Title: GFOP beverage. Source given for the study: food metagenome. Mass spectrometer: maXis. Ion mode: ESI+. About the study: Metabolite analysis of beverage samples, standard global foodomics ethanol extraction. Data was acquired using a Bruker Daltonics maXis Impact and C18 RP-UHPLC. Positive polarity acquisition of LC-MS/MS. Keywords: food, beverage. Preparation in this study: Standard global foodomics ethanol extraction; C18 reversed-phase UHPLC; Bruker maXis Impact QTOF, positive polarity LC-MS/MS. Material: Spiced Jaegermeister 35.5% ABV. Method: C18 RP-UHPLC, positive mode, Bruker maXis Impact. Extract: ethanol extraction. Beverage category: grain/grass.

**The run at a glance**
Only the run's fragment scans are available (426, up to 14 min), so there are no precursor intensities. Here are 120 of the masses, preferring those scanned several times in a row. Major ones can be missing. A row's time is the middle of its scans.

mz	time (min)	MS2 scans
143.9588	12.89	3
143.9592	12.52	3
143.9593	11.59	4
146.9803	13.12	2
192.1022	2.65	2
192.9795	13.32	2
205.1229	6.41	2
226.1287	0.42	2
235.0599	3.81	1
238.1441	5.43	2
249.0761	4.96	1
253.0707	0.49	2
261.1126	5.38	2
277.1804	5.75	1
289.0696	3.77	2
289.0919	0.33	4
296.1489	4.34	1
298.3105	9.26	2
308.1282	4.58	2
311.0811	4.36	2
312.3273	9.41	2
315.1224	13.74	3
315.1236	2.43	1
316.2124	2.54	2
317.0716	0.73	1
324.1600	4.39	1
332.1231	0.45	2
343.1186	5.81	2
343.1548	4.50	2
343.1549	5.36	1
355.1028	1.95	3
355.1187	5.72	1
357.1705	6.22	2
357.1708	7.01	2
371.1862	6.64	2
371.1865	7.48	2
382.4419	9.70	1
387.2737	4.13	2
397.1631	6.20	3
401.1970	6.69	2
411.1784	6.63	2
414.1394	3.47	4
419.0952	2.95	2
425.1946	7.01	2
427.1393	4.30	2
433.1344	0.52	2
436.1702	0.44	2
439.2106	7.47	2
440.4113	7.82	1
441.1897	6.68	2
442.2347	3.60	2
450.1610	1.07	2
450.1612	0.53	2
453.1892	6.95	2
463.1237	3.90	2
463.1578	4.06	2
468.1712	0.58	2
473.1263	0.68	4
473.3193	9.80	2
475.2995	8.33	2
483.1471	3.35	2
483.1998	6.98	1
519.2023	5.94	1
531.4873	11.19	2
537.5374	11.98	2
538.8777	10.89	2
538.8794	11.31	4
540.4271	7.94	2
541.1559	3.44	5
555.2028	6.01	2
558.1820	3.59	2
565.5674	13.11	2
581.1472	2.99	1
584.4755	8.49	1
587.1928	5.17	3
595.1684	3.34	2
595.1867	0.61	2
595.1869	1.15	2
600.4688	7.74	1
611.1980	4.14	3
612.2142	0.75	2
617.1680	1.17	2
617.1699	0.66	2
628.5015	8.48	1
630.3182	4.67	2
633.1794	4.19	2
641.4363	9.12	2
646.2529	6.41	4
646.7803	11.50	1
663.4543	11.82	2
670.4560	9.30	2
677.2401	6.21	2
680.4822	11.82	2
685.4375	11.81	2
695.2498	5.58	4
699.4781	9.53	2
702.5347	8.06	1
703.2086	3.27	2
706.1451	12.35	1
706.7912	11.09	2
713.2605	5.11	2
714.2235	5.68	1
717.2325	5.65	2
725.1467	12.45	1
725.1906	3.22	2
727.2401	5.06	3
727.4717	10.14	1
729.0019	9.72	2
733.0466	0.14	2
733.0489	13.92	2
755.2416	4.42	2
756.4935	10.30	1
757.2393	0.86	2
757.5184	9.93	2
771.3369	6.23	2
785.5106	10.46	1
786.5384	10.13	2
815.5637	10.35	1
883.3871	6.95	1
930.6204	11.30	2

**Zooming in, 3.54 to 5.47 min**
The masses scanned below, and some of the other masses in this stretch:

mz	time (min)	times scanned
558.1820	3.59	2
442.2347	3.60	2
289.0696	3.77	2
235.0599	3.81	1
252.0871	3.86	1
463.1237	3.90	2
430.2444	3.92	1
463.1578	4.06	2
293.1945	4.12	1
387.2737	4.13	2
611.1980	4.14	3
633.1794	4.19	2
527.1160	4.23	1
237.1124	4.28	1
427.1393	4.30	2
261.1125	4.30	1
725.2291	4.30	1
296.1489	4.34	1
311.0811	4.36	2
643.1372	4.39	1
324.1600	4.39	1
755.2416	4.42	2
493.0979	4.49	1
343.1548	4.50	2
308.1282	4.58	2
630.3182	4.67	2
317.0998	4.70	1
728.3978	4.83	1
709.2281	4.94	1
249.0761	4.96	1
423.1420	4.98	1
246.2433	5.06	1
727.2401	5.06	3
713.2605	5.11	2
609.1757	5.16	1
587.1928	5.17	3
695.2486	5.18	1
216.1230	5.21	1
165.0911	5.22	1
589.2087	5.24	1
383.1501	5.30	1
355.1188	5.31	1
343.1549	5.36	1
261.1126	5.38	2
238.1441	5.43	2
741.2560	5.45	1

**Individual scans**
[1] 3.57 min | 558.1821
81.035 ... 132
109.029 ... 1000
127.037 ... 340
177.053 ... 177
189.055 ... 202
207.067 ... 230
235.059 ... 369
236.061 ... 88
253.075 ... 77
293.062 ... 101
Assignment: C24H32NO14+; most likely C24H28O14 as [M+NH4]+. No structure assigned. Estimated probability 0.78.
Fragment ions: 109.029: C6H5O2+ | 189.055: C11H9O3+ | 207.067: C11H11O4+

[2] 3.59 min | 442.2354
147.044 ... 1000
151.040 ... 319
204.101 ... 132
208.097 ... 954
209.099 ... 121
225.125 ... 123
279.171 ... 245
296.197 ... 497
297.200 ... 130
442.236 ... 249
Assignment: C24H32N3O5+; most likely C24H31N3O5 as [M+H]+. No structure assigned. Estimated probability 0.94.
Fragment ions: 147.044: C9H7O2+ | 151.040: C8H7O3+ | 208.097: C11H14NO3+ | 225.125: C11H17N2O3+ | 279.171: C15H23N2O3+ | 296.197: C15H26N3O3+ | 442.236: C24H32N3O5+ (precursor)
Possible structures for C24H31N3O5 [M+H]+ (probability): COc1cc(C(=O)NCCCCNCCCNC(=O)C=Cc2ccc(O)cc2)ccc1O (in silico), p=0.22 | none of these, p=0.78

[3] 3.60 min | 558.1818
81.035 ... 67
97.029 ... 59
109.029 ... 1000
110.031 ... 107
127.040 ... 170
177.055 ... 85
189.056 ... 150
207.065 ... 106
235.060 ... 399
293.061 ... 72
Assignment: C24H32NO14+; most likely C24H28O14 as [M+NH4]+. No structure assigned. Estimated probability 0.77.
Fragment ions: 97.029: C5H5O2+ | 109.029: C6H5O2+ | 127.040: C6H7O3+ | 177.055: C10H9O3+ | 189.056: C11H9O3+ | 207.065: C11H11O4+ | 235.060: C12H11O5+

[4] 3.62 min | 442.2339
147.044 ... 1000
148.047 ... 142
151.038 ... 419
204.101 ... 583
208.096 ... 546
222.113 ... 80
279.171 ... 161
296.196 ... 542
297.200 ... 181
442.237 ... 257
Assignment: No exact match. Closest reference: Coumaroyl,Caffeoyl-spermidine, O=C(C=Cc1ccc(O)c(O)c1)NCCCCNCCCNC(=O)C=Cc1ccc(O)cc1 ([M+H]+ 454.2336), shifted by -12.0000 (-C). 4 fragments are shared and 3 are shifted. That gives C24H31N3O5 ([M+H]+). The link is tentative.
Fragment ions: 147.044: C9H7O2+ | 151.038: C8H7O3+ | 204.101: C12H14NO2+ | 208.096: C11H14NO3+ | 222.113: C12H16NO3+ | 296.196: C15H26N3O3+ | 442.237: C24H32N3O5+ (precursor)

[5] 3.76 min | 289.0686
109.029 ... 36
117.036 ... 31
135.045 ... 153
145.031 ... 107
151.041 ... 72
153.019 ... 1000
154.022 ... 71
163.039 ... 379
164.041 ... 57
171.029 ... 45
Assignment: Tentative formulas, best first: C13H12F3O4+, score 0.14. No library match.

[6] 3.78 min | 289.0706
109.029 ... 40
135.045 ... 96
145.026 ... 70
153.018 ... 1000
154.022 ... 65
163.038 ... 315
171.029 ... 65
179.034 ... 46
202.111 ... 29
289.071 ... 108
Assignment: C15H12O6, seen as [M+H]+. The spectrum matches Eriodictyol, O=C1CC(c2ccc(O)c(O)c2)Oc2cc(O)cc(O)c21 (MSI level 2). The spectrum does not separate it from 3-(3,4-Dihydroxyphenyl)-1-(2,4,6-trihydroxyphenyl)prop-2-en-1-one (O=C(C=Cc1ccc(O)c(O)c1)c1c(O)cc(O)cc1O).
Fragment ions: 135.045: C8H7O2+ | 153.018: C7H5O4+ | 171.029: C7H7O5+ | 179.034: C9H7O4+ | 289.071: C15H13O6+ (precursor)

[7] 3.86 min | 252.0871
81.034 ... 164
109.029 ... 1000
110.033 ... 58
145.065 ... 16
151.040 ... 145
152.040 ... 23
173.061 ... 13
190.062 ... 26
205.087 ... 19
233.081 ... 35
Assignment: Best structure, with high confidence: Cirsiumaldehyde, O=Cc1ccc(COCc2ccc(C=O)o2)o1 (C12H10O5, [M+NH4]+). Estimated probability 0.96. Likely class: Organooxygen compounds.
Fragment ions: 81.034: C5H5O+ | 109.029: C6H5O2+ (piece *Cc1ccc(C=O)o1) | 151.040: C8H7O3+
Possible structures for C12H10O5 [M+NH4]+ (probability): Cirsiumaldehyde, O=Cc1ccc(COCc2ccc(C=O)o2)o1, p=0.96 | none of these, p=0.04

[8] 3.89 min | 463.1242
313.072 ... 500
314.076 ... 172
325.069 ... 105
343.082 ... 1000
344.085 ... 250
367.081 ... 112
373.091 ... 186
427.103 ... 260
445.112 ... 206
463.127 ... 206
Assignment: Composition C22H23O11+; not identified further. Estimated probability 1.00. Likely class: Flavonoids.
Fragment ions: 313.072: C17H13O6+ | 343.082: C18H15O7+ | 367.081: C20H15O7+ | 373.091: C19H17O8+ loss of C3H6O3 | 427.103: C22H19O9+ loss of 2 H2O | 445.112: C22H21O10+ loss of H2O | 463.127: C22H23O11+ (precursor)

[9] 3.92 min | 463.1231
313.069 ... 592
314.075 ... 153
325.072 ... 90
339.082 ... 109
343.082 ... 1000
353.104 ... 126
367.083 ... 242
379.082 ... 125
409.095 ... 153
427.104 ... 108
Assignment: Composition C22H23O11+; not identified further. Estimated probability 1.00. Likely class: Flavonoids.
Fragment ions: 313.069: C17H13O6+ | 325.072: C18H13O6+ | 343.082: C18H15O7+ | 353.104: C20H17O6+ | 367.083: C20H15O7+ | 379.082: C21H15O7+ | 409.095: C22H17O8+ loss of 3 H2O | 427.104: C22H19O9+ loss of 2 H2O

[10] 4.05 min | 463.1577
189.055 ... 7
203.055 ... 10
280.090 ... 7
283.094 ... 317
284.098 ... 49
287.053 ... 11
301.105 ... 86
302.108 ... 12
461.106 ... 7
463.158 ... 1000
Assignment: C21H28NaO10+; most likely C21H28O10 as [M+Na]+. No structure assigned. Estimated probability 0.97.
Fragment ions: 283.094: C15H16NaO4+ | 301.105: C15H18NaO5+ | 463.158: C21H28NaO10+ (precursor)
Possible structures for C21H28O10 [M+Na]+ (probability): COc1ccc2ccc(=O)oc2c1CC(O)C(C)(C)OC1OC(CO)C(O)C(O)C1O, p=0.18 | none of these, p=0.82

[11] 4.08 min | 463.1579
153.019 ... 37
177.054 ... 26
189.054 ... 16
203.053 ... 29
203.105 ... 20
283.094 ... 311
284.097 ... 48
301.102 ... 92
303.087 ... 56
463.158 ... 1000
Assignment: C21H28NaO10+; most likely C21H28O10 as [M+Na]+. No structure assigned. Estimated probability 0.96.
Fragment ions: 153.019: C7H5O4+ | 177.054: C10H9O3+ | 189.054: C11H9O3+ | 203.053: C6H12NaO6+ | 203.105: C11H16NaO2+ | 283.094: C15H16NaO4+ | 303.087: C16H15O6+ | 463.158: C21H28NaO10+ (precursor)

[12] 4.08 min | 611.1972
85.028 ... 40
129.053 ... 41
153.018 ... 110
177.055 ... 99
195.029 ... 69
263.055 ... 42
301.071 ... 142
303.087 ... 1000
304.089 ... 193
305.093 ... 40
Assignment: [M+H]+ of C28H34O15; a weak lead is Hesperidin, COc1ccc(C2CC(=O)c3c(O)cc(OC4OC(COC5OC(C)C(O)C(O)C5O)C(O)C(O)C4O)cc3O2)cc1O or something close to it. Estimated probability 0.52. Likely class: Flavonoids.
Fragment ions: 153.018: C7H5O4+ | 177.055: C10H9O3+ | 195.029: C9H7O5+ | 263.055: C13H11O6+ | 301.071: C16H13O6+ | 303.087: C16H15O6+

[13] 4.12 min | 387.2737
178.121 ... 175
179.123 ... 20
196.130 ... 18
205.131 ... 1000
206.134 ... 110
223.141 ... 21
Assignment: Composition C20H36N4NaO2+; not identified further. Estimated probability 0.98.
Fragment ions: 178.121: C9H17NNaO+ | 205.131: C10H18N2NaO+

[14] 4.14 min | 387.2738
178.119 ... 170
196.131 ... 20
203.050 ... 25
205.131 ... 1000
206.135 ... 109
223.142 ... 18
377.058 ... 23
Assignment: Composition C20H36N4NaO2+; not identified further. Estimated probability 0.98.
Fragment ions: 205.131: C10H18N2NaO+

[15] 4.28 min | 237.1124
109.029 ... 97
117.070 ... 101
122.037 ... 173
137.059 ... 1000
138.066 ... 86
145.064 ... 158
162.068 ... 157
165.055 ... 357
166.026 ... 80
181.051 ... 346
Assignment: C13H17O4+; most likely C13H16O4 as [M+H]+. No structure assigned. Estimated probability 0.80.
Fragment ions: 109.029: C6H5O2+ | 117.070: C9H9+ | 122.037: C7H6O2+• | 137.059: C8H9O2+ | 162.068: C10H10O2+• | 165.055: C9H9O3+ loss of C4H8O | 181.051: C9H9O4+ loss of C4H8

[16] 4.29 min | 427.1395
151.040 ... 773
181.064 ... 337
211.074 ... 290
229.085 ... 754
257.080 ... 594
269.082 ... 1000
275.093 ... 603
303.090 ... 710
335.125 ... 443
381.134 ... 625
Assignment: Best ion formula, uncertain: C23H23O8+. Estimated probability 0.89.
Fragment ions: 151.040: C8H7O3+ | 181.064: C13H9O+ | 229.085: C14H13O3+ | 257.080: C15H13O4+ | 269.082: C16H13O4+ | 275.093: C15H15O5+ | 381.134: C22H21O6+ loss of CH2O2

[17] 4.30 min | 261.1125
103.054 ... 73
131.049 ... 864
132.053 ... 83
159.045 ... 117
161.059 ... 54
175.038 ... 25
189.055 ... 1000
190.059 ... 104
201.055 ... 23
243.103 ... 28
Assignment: C15H17O4+; most likely C15H16O4 as [M+H]+. No structure assigned. Estimated probability 0.74. Likely class: Coumarins and derivatives.
Fragment ions: 103.054: C8H7+ | 131.049: C9H7O+ | 159.045: C10H7O2+ | 161.059: C10H9O2+ | 189.055: C11H9O3+ loss of C4H8O
Possible structures (probability): Meranzin, COc1ccc2ccc(=O)oc2c1CC(O)C(C)(C)O as [M+H-H2O]+, p=0.13 | Isomeranzin, COc1ccc2ccc(=O)oc2c1CC(=O)C(C)C as [M+H]+, p=0.09 | Meranzin, COc1ccc2ccc(=O)oc2c1CC1OC1(C)C as [M+H]+, p=0.08 | none of these, p=0.70

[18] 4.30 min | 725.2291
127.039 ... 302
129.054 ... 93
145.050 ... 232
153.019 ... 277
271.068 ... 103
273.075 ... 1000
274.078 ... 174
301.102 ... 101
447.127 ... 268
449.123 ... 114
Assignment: Tentative: Melitidin (C33H40O18, [M+H]+), C1(O)C(C)OC(OC2C(Oc3cc(O)c4c(c3)OC(c3ccc(O)cc3)CC4=O)OC(COC(=O)CC(C)(O)CC(=O)O)C(O)C2O)C(O)C1O, or a close isomer.
Fragment ions: 127.039: C6H7O3+ | 129.054: C6H9O3+ | 145.050: C6H9O4+ | 273.075: C15H13O5+

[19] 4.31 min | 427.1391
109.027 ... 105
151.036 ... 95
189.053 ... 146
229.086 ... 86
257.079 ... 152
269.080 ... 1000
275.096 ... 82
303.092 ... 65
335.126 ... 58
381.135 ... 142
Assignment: Best ion formula, uncertain: C23H23O8+. A better scan would help confirm this. Estimated probability 0.88.
Fragment ions: 229.086: C14H13O3+ | 269.080: C16H13O4+ | 381.135: C22H21O6+ loss of CH2O2

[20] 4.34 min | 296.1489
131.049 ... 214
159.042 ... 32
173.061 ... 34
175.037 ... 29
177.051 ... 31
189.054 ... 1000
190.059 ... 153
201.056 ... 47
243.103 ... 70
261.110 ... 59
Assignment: Level 2: Meranzin | C15H18O5 | [M+NH4]+ | C(c1c(OC)ccc2ccc(=O)oc12)C(O)C(C)(C)O.
Fragment ions: 131.049: C9H7O+ | 243.103: C15H15O3+ loss of 2 H2O + NH3

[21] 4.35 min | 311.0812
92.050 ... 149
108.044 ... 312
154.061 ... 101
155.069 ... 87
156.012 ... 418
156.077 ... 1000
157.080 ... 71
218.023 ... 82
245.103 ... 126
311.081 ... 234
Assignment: Likely Sulfadimethoxine, COc1cc(NS(=O)(=O)c2ccc(N)cc2)nc(OC)n1 (C12H14N4O4S, [M+H]+). Estimated probability 0.79. Likely class: Benzene and substituted derivatives.
Fragment ions: 92.050: C6H6N+ (piece *c1ccc(N)cc1) | 108.044: C6H6NO+ | 154.061: C6H8N3O2+ (piece *Nc1cc(OC)nc(OC)n1) | 156.012: C6H6NO2S+ (piece *S(=O)(=O)c1ccc(N)cc1) | 156.077: C6H10N3O2+ (piece *Nc1cc(OC)nc(OC)n1) | 218.023: C6H8N3O4S+ (piece *S(=O)(=O)Nc1cc(OC)nc(OC)n1) | 245.103: C12H13N4O2+ loss of H2O2S | 311.081: C12H15N4O4S+ (precursor)
Possible structures for C12H14N4O4S [M+H]+ (probability): Sulfadimethoxine, COc1cc(NS(=O)(=O)c2ccc(N)cc2)nc(OC)n1, p=0.79 | sulphamoprine, COc1cc(OC)nc(NS(=O)(=O)c2ccc(N)cc2)n1, p=0.09 | Sulfadoxine, COc1ncnc(NS(=O)(=O)c2ccc(N)cc2)c1OC, p=0.05 | none of these, p=0.07

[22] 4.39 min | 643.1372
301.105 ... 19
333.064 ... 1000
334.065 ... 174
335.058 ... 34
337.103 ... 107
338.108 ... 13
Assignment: Elutes with scan 21, and together they fit one molecule, C12H14N4O4S, as [M+H]+ there and [2M+Na]+ here. The ion is then C24H28N8NaO8S2+.

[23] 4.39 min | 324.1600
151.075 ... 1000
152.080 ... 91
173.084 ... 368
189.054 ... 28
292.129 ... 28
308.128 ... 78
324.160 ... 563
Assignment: C20H22NO3+; most likely C20H21NO3 as [M+H]+. No structure assigned. Estimated probability 0.81.
Fragment ions: 151.075: C9H11O2+ | 173.084: C11H11NO+• | 308.128: C19H18NO3+ loss of CH4 | 324.160: C20H22NO3+ (precursor)
Possible structures for C20H21NO3 [M+H]+ (probability): COc1ccc(CCc2cc(OC)c3ccccc3n2)cc1OC, p=0.38 | 3-[2-(3,4-dimethoxyphenyl)ethyl]-4-methoxyquinoline, COc1ccc(CCc2cnc3ccccc3c2OC)cc1OC, p=0.07 | 2-[2-(3,4-dimethoxyphenyl)ethyl]-1-methylquinolin-4-one, COc1ccc(CCc2cc(=O)c3ccccc3n2C)cc1OC, p=0.05 | none of these, p=0.50

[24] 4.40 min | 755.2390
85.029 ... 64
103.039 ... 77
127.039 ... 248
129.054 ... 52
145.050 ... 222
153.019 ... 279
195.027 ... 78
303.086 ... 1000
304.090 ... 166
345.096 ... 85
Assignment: [M+H]+ of C34H42O19; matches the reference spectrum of COc1cc(C2CC(=O)c3c(O)cc(OC4OC(COC(=O)CC(C)(O)CC(=O)O)C(O)C(O)C4OC4OC(C)C(O)C(O)C4O)cc3O2)ccc1O. Stereochemistry is not determined. (Flavonoids).
Fragment ions: 85.029: C4H5O2+ | 103.039: C4H7O3+ | 127.039: C6H7O3+ | 129.054: C6H9O3+ | 145.050: C6H9O4+ | 153.019: C7H5O4+ | 303.086: C16H15O6+ | 345.096: C18H17O7+

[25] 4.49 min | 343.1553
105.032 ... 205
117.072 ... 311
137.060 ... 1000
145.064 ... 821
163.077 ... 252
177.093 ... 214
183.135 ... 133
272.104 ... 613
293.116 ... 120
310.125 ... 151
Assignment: C20H23O5+; most likely C20H22O5 as [M+H]+. No structure assigned. Estimated probability 0.80.
Fragment ions: 137.060: C8H9O2+ | 145.064: C10H9O+ | 272.104: C16H16O4+• | 293.116: C19H17O3+

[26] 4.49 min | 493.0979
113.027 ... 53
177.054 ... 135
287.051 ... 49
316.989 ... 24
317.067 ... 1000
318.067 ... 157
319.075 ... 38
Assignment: C22H21O13+; most likely C22H20O13 as [M+H]+. No structure assigned. Estimated probability 0.96. Likely class: Flavonoids.
Fragment ions: 177.054: C10H9O3+ | 317.067: C16H13O7+

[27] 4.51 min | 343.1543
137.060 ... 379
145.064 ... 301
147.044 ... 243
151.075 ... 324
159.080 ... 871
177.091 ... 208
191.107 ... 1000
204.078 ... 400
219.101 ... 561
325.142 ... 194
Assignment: Best ion formula, uncertain: C20H23O5+. A better scan would help confirm this. Estimated probability 0.87.
Fragment ions: 137.060: C8H9O2+ | 147.044: C9H7O2+ | 151.075: C9H11O2+ | 159.080: C11H11O+ | 177.091: C11H13O2+ | 191.107: C12H15O2+ | 204.078: C12H12O3+• | 219.101: C13H15O3+ | 325.142: C20H21O4+ loss of H2O

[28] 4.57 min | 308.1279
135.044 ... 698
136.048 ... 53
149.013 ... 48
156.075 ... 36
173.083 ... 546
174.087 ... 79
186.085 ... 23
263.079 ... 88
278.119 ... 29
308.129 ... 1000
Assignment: Best ion formula, uncertain: C19H18NO3+. Estimated probability 0.63. Likely class: Quinolines and derivatives.
Fragment ions: 135.044: C8H7O2+ | 173.083: C11H11NO+• | 278.119: C18H16NO2+ loss of CH2O | 308.129: C19H18NO3+ (precursor)
Possible structures for C19H17NO3 [M+H]+ (probability): Cusparine, COc1cc(CCc2ccc3c(c2)OCO3)nc2ccccc12, p=0.22 | Cn1c(CCc2ccc3c(c2)OCO3)cc(=O)c2ccccc21 (in silico), p=0.04 | none of these, p=0.74

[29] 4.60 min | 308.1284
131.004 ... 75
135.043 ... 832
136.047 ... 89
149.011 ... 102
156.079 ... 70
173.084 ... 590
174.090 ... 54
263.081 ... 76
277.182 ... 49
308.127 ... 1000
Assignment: Best ion formula, uncertain: C19H18NO3+. Estimated probability 0.63.
Fragment ions: 135.043: C8H7O2+ | 173.084: C11H11NO+• | 308.127: C19H18NO3+ (precursor)
Possible structures for C19H17NO3 [M+H]+ (probability): Cusparine, COc1cc(CCc2ccc3c(c2)OCO3)nc2ccccc12, p=0.22 | Cn1c(CCc2ccc3c(c2)OCO3)cc(=O)c2ccccc21 (in silico), p=0.04 | none of these, p=0.74

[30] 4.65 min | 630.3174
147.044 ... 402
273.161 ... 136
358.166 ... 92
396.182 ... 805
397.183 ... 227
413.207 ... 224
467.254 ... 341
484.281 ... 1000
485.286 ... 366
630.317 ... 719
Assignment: Best ion formula, uncertain: C36H44N3O7+. Estimated probability 0.67.
Fragment ions: 147.044: C9H7O2+ | 273.161: C16H21N2O2+ | 358.166: C20H24NO5+ | 396.182: C23H26NO5+ | 413.207: C23H29N2O5+ | 467.254: C27H35N2O5+ | 484.281: C27H38N3O5+ | 630.317: C36H44N3O7+ (precursor)

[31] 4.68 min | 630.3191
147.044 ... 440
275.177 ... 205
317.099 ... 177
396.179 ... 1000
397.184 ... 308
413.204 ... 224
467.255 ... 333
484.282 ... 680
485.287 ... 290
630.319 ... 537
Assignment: Best ion formula, uncertain: C36H44N3O7+. Estimated probability 0.67.
Fragment ions: 147.044: C9H7O2+ | 275.177: C16H23N2O2+ | 317.099: C15H15N3O5+• | 467.255: C27H35N2O5+ | 630.319: C36H44N3O7+ (precursor)

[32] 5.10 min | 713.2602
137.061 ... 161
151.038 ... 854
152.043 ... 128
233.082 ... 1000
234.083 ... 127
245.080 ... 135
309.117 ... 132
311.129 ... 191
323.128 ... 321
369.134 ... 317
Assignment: Best ion formula, uncertain: C40H41O12+. Estimated probability 0.59.
Fragment ions: 151.038: C8H7O3+ | 233.082: C13H13O4+ | 245.080: C14H13O4+ | 309.117: C12H21O9+ | 311.129: C19H19O4+ | 323.128: C20H19O4+ | 369.134: C21H21O6+

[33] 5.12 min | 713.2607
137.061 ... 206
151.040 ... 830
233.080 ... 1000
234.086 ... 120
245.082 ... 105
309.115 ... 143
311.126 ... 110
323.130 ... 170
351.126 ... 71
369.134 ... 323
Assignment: Best ion formula, uncertain: C40H41O12+. Estimated probability 0.59.
Fragment ions: 151.040: C8H7O3+ | 233.080: C13H13O4+ | 245.082: C14H13O4+ | 369.134: C21H21O6+

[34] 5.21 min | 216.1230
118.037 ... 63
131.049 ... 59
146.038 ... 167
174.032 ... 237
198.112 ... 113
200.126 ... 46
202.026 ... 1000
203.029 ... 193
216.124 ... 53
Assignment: Best ion formula, uncertain: C10H18NO4+. Some main peaks are unassigned, so the spectrum may be mixed.

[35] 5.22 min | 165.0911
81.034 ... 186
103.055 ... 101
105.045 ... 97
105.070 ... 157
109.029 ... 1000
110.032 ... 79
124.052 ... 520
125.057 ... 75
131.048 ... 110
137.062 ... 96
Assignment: Composition C10H13O2+; not identified further. Estimated probability 1.00. Likely class: Phenols.
Fragment ions: 81.034: C5H5O+ loss of C5H8O | 103.055: C8H7+ loss of C2H6O2 | 105.070: C8H9+ loss of C2H4O2 | 109.029: C6H5O2+ loss of C4H8 | 124.052: C7H8O2+• | 131.048: C9H7O+

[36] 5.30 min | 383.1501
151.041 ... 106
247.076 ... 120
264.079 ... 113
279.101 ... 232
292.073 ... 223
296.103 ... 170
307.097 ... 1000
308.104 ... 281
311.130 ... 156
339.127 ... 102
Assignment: Best ion formula, uncertain: C22H23O6+. Estimated probability 0.67.
Fragment ions: 247.076: C17H11O2+ | 264.079: C17H12O3+• | 279.101: C18H15O3+ | 292.073: C18H12O4+• | 296.103: C18H16O4+• | 307.097: C19H15O4+ loss of C3H8O2 | 308.104: C19H16O4+• | 311.130: C19H19O4+ loss of C3H4O2

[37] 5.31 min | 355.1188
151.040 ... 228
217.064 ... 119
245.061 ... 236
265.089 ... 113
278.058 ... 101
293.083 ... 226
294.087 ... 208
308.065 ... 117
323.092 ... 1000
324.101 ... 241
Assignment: C20H19O6+; most likely C20H18O6 as [M+H]+. No structure assigned. Estimated probability 0.79.
Fragment ions: 151.040: C8H7O3+ | 217.064: C16H9O+ | 245.061: C17H9O2+ | 278.058: C17H10O4+• | 293.083: C18H13O4+ loss of C2H6O2 | 323.092: C19H15O5+ loss of CH4O | 324.101: C19H16O5+•

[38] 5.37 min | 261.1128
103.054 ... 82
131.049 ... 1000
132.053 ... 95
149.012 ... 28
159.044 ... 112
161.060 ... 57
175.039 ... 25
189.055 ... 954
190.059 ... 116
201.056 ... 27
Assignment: C15H17O4+; most likely C15H16O4 as [M+H]+. No structure assigned. Estimated probability 0.74. Likely class: Coumarins and derivatives.
Fragment ions: 103.054: C8H7+ | 131.049: C9H7O+ | 159.044: C10H7O2+ | 161.060: C10H9O2+ | 189.055: C11H9O3+ loss of C4H8O
Possible structures (probability): Meranzin, COc1ccc2ccc(=O)oc2c1CC(O)C(C)(C)O as [M+H-H2O]+, p=0.13 | Isomeranzin, COc1ccc2ccc(=O)oc2c1CC(=O)C(C)C as [M+H]+, p=0.09 | Meranzin, COc1ccc2ccc(=O)oc2c1CC1OC1(C)C as [M+H]+, p=0.08 | none of these, p=0.70

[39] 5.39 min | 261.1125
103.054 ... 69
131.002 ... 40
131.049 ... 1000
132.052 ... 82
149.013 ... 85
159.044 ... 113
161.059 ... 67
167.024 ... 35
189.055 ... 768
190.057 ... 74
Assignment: C15H17O4+; most likely C15H16O4 as [M+H]+. No structure assigned. Estimated probability 0.73.
Fragment ions: 103.054: C8H7+ | 131.049: C9H7O+ | 159.044: C10H7O2+ | 161.059: C10H9O2+ | 189.055: C11H9O3+ loss of C4H8O
Possible structures (probability): Meranzin, COc1ccc2ccc(=O)oc2c1CC(O)C(C)(C)O as [M+H-H2O]+, p=0.13 | Isomeranzin, COc1ccc2ccc(=O)oc2c1CC(=O)C(C)C as [M+H]+, p=0.09 | Meranzin, COc1ccc2ccc(=O)oc2c1CC1OC1(C)C as [M+H]+, p=0.08 | none of these, p=0.70

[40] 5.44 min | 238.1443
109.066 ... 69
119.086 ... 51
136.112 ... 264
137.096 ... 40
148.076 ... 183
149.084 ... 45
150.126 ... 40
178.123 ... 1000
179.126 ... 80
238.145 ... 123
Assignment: C13H20NO3+; most likely C13H19NO3 as [M+H]+. No structure assigned. Estimated probability 0.86.
Fragment ions: 109.066: C7H9O+ | 119.086: C9H11+ | 136.112: C9H14N+ | 137.096: C9H13O+ | 148.076: C9H10NO+ loss of C4H10O2 | 178.123: C11H16NO+ loss of C2H4O2 | 238.145: C13H20NO3+ (precursor)

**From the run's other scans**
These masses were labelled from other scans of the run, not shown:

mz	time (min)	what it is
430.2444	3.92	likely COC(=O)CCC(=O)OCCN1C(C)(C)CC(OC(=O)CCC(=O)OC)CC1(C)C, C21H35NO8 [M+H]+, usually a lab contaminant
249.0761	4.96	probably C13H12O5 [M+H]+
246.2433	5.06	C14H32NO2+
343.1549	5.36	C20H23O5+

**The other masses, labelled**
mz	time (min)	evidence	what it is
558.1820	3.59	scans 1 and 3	probably C24H28O14 [M+NH4]+
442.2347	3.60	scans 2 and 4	probably C24H31N3O5 [M+H]+
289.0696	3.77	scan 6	putatively Eriodictyol or an isomer, C15H12O6 [M+H]+
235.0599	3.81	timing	probably [M+H]+ of the molecule that gives 252.0871 (Cirsiumaldehyde)
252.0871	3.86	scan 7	Cirsiumaldehyde, C12H10O5 [M+NH4]+
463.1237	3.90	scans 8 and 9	C22H23O11+
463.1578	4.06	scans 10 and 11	probably C21H28O10 [M+Na]+
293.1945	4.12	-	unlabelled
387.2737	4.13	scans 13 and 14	C20H36N4NaO2+
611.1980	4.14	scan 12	tentatively Hesperidin or an isomer, C28H34O15 [M+H]+
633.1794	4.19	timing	probably [M+Na]+ of the molecule that gives 611.1980 (tentatively Hesperidin or an isomer)
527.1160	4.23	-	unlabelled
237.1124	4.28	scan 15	probably C13H16O4 [M+H]+
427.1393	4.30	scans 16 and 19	tentatively C23H23O8+
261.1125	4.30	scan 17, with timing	probably [M+H-H2O]+ of the molecule that gives 296.1489 (putatively Meranzin)
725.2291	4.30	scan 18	tentatively Melitidin or an isomer, C33H40O18 [M+H]+
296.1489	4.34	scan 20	putatively Meranzin, C15H18O5 [M+NH4]+
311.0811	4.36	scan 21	likely Sulfadimethoxine, C12H14N4O4S [M+H]+, often an added standard
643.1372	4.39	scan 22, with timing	probably [2M+Na]+ of the molecule that gives 311.0811 (likely Sulfadimethoxine), often an added standard
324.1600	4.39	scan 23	probably C20H21NO3 [M+H]+
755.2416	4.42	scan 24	putatively COc1cc(C2CC(=O)c3c(O)cc(OC4OC(COC(=O)CC(C)(O)CC(=O)O)C(O)C(O)C4OC4OC(C)C(O)C(O)C4O)cc3O2)ccc1O or an isomer, C34H42O19 [M+H]+
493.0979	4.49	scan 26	probably C22H20O13 [M+H]+
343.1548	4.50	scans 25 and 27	probably C20H22O5 [M+H]+
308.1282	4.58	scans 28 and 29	tentatively C19H18NO3+
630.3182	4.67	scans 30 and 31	tentatively C36H44N3O7+
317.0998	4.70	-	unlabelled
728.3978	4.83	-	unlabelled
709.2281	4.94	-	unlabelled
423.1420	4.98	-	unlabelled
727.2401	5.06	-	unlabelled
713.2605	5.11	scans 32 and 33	tentatively C40H41O12+
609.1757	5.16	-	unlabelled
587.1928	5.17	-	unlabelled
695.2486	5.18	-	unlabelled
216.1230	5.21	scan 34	tentatively C10H18NO4+ (the spectrum may be mixed)
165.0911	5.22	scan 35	C10H13O2+
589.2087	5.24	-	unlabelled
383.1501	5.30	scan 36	tentatively C22H23O6+
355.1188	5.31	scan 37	probably C20H18O6 [M+H]+
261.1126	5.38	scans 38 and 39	probably C15H16O4 [M+H]+
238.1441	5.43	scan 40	probably C13H19NO3 [M+H]+
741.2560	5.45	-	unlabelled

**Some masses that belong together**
- At 3.86 min, 2 masses probably come from one molecule, Cirsiumaldehyde (C12H10O5): 252.0871 [M+NH4]+ and 235.0599 [M+H]+.
- At 4.14 min, 2 masses probably come from one molecule, tentatively Hesperidin or an isomer (C28H34O15): 611.1980 [M+H]+ and 633.1794 [M+Na]+.
- At 4.34 min, 2 masses probably come from one molecule, putatively Meranzin (C15H18O5): 296.1489 [M+NH4]+ and 261.1125 [M+H-H2O]+.
- At 4.36 min, 2 masses probably come from one molecule, likely Sulfadimethoxine (C12H14N4O4S), often an added standard: 311.0811 [M+H]+ and 643.1372 [2M+Na]+.